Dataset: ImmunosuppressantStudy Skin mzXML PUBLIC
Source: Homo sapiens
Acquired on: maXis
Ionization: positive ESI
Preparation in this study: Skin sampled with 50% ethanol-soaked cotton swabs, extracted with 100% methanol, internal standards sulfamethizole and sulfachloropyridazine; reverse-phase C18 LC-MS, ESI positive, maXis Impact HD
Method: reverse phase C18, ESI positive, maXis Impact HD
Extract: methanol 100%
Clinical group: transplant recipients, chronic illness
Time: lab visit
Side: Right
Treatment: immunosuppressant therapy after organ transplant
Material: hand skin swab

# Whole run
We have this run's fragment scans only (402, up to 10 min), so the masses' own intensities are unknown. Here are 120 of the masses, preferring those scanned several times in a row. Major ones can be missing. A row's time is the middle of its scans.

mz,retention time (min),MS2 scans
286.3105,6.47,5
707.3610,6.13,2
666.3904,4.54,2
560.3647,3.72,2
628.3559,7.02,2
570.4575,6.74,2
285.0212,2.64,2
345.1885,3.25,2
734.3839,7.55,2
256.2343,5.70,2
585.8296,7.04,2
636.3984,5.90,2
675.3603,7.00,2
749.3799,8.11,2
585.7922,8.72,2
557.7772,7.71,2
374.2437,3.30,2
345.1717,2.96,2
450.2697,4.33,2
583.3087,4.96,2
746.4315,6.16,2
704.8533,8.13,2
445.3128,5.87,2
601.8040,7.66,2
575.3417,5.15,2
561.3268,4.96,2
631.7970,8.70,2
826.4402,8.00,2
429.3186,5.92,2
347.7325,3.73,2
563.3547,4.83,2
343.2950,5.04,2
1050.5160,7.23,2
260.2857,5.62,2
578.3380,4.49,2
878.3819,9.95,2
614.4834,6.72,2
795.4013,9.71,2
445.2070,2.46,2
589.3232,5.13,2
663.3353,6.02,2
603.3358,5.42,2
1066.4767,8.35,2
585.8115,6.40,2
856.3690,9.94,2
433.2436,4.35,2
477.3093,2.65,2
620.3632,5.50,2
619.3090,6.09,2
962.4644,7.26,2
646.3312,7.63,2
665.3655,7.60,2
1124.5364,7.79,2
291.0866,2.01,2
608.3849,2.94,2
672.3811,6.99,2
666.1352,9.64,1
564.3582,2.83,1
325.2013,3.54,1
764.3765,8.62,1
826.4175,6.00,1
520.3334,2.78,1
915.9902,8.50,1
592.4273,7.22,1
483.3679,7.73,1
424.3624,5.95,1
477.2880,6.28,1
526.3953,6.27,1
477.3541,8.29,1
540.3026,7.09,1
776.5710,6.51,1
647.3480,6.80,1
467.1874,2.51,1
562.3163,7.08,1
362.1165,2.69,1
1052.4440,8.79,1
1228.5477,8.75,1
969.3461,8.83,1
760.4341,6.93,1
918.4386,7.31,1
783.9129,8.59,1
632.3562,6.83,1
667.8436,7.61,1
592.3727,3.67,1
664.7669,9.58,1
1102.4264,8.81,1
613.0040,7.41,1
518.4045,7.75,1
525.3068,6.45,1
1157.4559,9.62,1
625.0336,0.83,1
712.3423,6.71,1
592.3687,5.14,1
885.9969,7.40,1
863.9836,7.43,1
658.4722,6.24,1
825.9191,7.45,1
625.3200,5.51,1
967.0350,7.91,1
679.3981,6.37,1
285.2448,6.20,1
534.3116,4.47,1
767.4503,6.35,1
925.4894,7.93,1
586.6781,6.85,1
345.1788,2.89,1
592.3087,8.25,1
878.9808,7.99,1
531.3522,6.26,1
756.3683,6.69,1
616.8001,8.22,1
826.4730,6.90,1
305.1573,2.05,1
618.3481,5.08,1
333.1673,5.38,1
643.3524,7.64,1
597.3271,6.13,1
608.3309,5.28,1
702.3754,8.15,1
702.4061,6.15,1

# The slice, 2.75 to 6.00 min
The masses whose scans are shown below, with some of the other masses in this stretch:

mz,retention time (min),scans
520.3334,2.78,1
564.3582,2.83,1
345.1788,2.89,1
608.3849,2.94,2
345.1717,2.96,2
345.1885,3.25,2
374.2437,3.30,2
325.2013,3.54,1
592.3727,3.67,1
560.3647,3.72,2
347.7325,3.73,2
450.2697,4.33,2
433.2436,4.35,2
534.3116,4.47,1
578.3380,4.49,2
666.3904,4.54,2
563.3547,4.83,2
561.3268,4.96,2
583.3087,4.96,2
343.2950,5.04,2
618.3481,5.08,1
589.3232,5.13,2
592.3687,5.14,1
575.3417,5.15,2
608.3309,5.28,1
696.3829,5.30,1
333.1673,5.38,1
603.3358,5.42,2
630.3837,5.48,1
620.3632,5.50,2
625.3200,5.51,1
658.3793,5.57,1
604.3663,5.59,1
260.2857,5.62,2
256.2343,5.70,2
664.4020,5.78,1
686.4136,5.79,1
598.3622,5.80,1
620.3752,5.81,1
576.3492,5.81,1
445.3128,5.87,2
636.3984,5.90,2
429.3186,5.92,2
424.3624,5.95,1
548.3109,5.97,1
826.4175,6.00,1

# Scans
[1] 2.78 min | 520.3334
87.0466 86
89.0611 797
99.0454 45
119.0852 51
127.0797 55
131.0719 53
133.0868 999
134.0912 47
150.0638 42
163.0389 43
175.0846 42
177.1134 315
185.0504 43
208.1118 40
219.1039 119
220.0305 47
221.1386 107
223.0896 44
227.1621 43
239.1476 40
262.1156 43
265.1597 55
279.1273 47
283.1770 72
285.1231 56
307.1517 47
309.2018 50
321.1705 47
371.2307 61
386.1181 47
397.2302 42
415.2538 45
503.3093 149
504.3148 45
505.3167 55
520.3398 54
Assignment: [M+NH4]+ of C22H46O12, probably undecaethylene glycol, OCCOCCOCCOCCOCCOCCOCCOCCOCCOCCOCCO.
Ranked candidates for C22H46O12 [M+NH4]+: undecaethylene glycol, OCCOCCOCCOCCOCCOCCOCCOCCOCCOCCOCCO 0.89; not listed 0.11
Peak assignments: 503.3093: C22H47O12+ loss of NH3; 415.2538: C18H39O10+; 283.1770: C12H27O7+; 265.1597: C19H21O+; 239.1476: C10H23O6+; 219.1039: C16H13N+•; 208.1118: C15H14N+; 163.0389: C9H7O3+; 119.0852: C9H11+

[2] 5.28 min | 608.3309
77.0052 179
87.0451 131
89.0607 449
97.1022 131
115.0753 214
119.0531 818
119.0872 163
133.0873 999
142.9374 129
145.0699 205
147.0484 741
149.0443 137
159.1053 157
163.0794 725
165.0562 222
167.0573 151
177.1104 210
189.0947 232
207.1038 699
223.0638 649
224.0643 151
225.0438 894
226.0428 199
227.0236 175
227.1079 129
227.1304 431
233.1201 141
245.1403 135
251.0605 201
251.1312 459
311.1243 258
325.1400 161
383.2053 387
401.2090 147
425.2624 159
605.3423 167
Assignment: Fragments with one fitting formula: 97.1022 C7H13+, 89.0607 C4H9O2+, 87.0451 C4H7O2+. Often a marker: 89.0607 (polyethylene glycol unit); isomers are possible.

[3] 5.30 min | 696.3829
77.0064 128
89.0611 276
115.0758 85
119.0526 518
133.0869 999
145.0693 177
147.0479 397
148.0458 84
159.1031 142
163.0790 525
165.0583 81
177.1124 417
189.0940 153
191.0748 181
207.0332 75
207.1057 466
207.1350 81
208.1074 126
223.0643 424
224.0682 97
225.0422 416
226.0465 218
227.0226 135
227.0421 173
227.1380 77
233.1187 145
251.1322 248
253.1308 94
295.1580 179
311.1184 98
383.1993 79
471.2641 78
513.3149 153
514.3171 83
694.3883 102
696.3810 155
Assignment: Fragments with one fitting formula: 115.0758 C6H11O2+.

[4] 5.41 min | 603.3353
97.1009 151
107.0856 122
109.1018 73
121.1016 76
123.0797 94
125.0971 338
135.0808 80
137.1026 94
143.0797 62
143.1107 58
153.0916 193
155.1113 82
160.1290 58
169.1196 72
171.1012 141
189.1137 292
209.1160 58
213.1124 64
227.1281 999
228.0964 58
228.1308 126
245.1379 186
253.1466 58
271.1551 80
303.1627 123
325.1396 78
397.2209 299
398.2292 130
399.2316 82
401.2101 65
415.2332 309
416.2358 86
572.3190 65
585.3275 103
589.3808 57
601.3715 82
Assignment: Best ion formula, uncertain: C30H51O12+.
Peak assignments: 585.3275: C30H49O11+ loss of H2O; 415.2332: C21H35O8+; 398.2292: C21H34O7+•; 397.2209: C21H33O7+; 271.1551: C14H23O5+; 245.1379: C12H21O5+; 227.1281: C12H19O4+; 213.1124: C11H17O4+; 209.1160: C12H17O3+; 171.1012: C9H15O3+; 153.0916: C9H13O2+; 135.0808: C9H11O+; 125.0971: C8H13O+; 123.0797: C8H11O+; 121.1016: C9H13+; 109.1018: C8H13+; 107.0856: C8H11+; 97.1009: C7H13+

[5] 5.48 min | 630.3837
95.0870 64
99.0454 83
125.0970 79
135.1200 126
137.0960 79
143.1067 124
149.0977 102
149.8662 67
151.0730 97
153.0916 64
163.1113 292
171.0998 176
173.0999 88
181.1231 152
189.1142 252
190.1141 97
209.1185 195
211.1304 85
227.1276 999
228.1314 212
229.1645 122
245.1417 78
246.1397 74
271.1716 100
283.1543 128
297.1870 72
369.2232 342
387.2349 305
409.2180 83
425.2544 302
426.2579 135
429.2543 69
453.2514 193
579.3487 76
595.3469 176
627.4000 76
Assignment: Mass differences fit H2O + NH3 to 595.3469. Fragments with one fitting formula: 125.0970 C8H13O+.

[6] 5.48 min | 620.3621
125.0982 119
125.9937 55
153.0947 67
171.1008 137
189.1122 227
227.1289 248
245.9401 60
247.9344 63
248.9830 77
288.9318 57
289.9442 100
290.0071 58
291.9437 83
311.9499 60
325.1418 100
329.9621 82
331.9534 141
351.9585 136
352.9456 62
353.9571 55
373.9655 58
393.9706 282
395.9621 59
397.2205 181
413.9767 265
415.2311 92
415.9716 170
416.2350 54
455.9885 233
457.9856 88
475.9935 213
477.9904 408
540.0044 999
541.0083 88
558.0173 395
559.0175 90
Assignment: The ion is C30H54NO12+. This scan alone may not settle the call. Much of the strong signal is not assigned to this ion.

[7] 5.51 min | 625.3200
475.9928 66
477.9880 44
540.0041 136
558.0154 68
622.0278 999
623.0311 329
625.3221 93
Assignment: Best ion formula, uncertain: C30H50NaO12+. This scan alone may not settle the call. Much of the strong signal is not assigned to this ion.

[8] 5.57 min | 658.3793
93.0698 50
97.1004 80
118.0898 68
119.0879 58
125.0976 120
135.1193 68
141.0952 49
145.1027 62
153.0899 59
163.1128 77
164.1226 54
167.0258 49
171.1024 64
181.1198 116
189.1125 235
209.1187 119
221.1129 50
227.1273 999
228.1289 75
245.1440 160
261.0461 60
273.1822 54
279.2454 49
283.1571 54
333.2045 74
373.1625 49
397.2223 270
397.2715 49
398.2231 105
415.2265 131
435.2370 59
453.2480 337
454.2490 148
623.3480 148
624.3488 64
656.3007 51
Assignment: C33H56NO12+; most likely C33H52O12 as [M+NH4]+. No structure assigned.
Peak assignments: 453.2480: C24H37O8+; 435.2370: C24H35O7+; 397.2223: C21H33O7+; 333.2045: C20H29O4+; 261.0461: C6H13O11+; 227.1273: C12H19O4+; 209.1187: C12H17O3+; 189.1125: C9H17O4+; 171.1024: C9H15O3+; 163.1128: C11H15O+; 97.1004: C7H13+; 93.0698: C7H9+

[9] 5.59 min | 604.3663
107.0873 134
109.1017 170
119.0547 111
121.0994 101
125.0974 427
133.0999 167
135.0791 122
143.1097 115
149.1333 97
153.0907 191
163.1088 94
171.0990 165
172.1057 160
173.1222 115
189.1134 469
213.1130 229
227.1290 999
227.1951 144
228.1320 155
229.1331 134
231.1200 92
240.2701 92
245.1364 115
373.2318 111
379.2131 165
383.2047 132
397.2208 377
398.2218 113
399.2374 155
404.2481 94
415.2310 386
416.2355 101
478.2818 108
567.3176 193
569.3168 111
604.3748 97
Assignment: Best ion formula, uncertain: C30H54NO11+.
Peak assignments: 604.3748: precursor; 415.2310: C21H35O8+; 399.2374: C21H35O7+; 397.2208: C21H33O7+; 383.2047: C20H31O7+; 240.2701: C16H34N+; 227.1290: C12H19O4+; 213.1130: C11H17O4+; 189.1134: C9H17O4+; 153.0907: C9H13O2+; 149.1333: C11H17+; 109.1017: C8H13+

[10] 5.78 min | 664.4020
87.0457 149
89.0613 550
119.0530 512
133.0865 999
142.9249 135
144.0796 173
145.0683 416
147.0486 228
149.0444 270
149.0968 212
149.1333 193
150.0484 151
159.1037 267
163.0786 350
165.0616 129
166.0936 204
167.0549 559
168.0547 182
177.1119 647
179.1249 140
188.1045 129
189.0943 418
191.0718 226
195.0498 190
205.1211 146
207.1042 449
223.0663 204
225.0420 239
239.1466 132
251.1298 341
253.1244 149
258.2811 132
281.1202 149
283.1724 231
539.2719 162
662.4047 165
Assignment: Fragments with one fitting formula: 149.1333 C11H17+, 149.0968 C10H13O+.

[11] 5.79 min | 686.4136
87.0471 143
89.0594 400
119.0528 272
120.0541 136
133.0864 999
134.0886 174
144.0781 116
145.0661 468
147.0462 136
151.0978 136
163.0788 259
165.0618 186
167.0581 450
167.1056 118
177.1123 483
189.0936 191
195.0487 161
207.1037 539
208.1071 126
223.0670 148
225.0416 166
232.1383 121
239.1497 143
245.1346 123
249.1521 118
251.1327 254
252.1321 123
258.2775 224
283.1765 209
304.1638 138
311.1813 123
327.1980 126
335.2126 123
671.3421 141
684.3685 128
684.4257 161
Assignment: Fragments with one fitting formula: 89.0594 C4H9O2+. Often a marker: 89.0594 (polyethylene glycol unit); isomers are possible.

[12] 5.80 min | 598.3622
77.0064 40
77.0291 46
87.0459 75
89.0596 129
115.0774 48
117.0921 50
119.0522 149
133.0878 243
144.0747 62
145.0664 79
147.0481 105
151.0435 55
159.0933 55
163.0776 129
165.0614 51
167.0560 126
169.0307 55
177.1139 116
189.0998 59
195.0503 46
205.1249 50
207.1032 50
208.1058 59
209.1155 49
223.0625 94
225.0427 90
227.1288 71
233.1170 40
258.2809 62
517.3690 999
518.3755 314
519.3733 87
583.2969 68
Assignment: Fragments with one fitting formula: 117.0921 C6H13O2+, 89.0596 C4H9O2+.

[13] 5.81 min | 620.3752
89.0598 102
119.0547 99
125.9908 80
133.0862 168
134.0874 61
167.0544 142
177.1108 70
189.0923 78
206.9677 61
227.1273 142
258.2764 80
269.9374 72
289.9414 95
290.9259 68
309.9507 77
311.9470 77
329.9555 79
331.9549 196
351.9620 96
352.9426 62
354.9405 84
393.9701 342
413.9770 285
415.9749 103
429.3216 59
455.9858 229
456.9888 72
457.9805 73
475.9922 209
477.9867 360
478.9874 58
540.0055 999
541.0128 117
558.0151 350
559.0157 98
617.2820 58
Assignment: Fragments with one fitting formula: 89.0598 C4H9O2+.

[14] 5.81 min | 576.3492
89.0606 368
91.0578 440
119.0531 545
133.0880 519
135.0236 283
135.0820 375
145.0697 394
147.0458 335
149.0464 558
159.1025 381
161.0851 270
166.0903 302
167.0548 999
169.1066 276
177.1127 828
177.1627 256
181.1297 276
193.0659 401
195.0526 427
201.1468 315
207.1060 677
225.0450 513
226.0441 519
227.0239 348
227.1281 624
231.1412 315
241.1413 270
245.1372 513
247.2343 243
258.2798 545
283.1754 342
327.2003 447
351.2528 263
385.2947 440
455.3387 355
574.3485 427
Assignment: Fragments with one fitting formula: 89.0606 C4H9O2+. Often a marker: 89.0606 (polyethylene glycol unit); isomers are possible.

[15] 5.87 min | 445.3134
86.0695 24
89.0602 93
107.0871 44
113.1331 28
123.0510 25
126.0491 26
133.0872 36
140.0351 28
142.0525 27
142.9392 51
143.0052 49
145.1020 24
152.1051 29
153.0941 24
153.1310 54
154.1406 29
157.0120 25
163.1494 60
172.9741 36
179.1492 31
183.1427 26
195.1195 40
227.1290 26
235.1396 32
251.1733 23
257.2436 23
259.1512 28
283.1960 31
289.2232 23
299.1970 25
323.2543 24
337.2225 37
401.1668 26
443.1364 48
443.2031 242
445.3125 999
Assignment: Best ion formula, uncertain: C22H46NaO7+. This ion alone may not settle the call.

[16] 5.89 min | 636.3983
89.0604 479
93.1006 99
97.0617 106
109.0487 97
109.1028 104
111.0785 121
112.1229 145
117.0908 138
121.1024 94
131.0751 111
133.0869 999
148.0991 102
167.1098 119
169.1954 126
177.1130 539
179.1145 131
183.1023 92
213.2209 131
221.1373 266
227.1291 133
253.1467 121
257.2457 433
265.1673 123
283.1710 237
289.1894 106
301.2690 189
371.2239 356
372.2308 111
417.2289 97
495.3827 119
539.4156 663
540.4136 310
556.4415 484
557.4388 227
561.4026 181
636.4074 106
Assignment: Best ion formula, uncertain: C28H62NO12S+.
Peak assignments: 540.4136: C27H58NO9+ loss of CH4O3S; 539.4156: C28H59O9+ loss of H3NO3S; 265.1673: C15H23NO3+•; 253.1467: C11H25O4S+; 227.1291: C12H19O4+; 213.2209: C14H29O+; 183.1023: C10H15O3+; 169.1954: C12H25+; 117.0908: C6H13O2+; 109.0487: C3H9O4+; 89.0604: C4H9O2+

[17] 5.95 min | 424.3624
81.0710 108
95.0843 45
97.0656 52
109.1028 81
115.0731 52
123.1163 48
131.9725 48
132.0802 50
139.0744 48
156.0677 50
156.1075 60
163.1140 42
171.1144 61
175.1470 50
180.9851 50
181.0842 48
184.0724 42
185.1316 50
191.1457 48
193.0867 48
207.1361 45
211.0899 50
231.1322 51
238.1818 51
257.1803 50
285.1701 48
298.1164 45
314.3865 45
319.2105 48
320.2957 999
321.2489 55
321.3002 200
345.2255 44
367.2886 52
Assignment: Best ion formula, uncertain: C25H47N2O3+. What was isolated is the M+1 isotope of that ion.

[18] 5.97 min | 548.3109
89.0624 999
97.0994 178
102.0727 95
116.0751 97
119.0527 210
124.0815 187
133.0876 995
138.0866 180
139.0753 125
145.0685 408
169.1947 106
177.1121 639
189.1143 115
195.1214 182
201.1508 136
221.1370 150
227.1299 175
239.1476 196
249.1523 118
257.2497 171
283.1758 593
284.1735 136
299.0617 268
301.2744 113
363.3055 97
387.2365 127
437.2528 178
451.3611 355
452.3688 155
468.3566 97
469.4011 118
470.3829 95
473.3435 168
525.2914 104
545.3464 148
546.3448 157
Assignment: Fragments with one fitting formula: 169.1947 C12H25+.

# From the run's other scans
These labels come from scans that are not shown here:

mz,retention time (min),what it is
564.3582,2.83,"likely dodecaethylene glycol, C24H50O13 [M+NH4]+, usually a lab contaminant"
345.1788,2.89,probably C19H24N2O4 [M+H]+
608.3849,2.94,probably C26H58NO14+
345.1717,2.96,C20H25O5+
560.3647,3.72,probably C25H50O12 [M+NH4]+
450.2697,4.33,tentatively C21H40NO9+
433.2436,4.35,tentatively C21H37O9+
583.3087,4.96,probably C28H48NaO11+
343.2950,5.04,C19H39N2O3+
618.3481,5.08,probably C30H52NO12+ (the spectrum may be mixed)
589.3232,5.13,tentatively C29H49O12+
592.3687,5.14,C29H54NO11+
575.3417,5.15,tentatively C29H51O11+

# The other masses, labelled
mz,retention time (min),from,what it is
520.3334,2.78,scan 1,"likely undecaethylene glycol, C22H46O12 [M+NH4]+, usually a lab contaminant"
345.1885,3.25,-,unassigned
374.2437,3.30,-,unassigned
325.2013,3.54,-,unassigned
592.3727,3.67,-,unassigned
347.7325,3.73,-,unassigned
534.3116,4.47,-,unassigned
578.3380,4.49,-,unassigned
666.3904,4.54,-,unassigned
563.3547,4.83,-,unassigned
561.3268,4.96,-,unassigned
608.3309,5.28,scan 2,unassigned
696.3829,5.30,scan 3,unassigned
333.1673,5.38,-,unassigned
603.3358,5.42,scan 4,tentatively C30H51O12+
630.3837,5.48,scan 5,unassigned
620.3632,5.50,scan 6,probably C30H54NO12+ (the spectrum may be mixed)
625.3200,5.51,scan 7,tentatively C30H50NaO12+ (the spectrum may be mixed)
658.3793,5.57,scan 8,probably C33H52O12 [M+NH4]+
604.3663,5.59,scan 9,tentatively C30H54NO11+
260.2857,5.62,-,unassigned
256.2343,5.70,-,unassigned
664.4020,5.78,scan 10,unassigned
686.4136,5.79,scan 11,unassigned
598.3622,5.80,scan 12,unassigned
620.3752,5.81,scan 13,unassigned
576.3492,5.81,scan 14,unassigned
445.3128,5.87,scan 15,tentatively C22H46NaO7+
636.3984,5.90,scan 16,tentatively C28H62NO12S+
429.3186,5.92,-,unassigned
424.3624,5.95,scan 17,perhaps an isotope peak of C25H47N2O3+
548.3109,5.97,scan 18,unassigned
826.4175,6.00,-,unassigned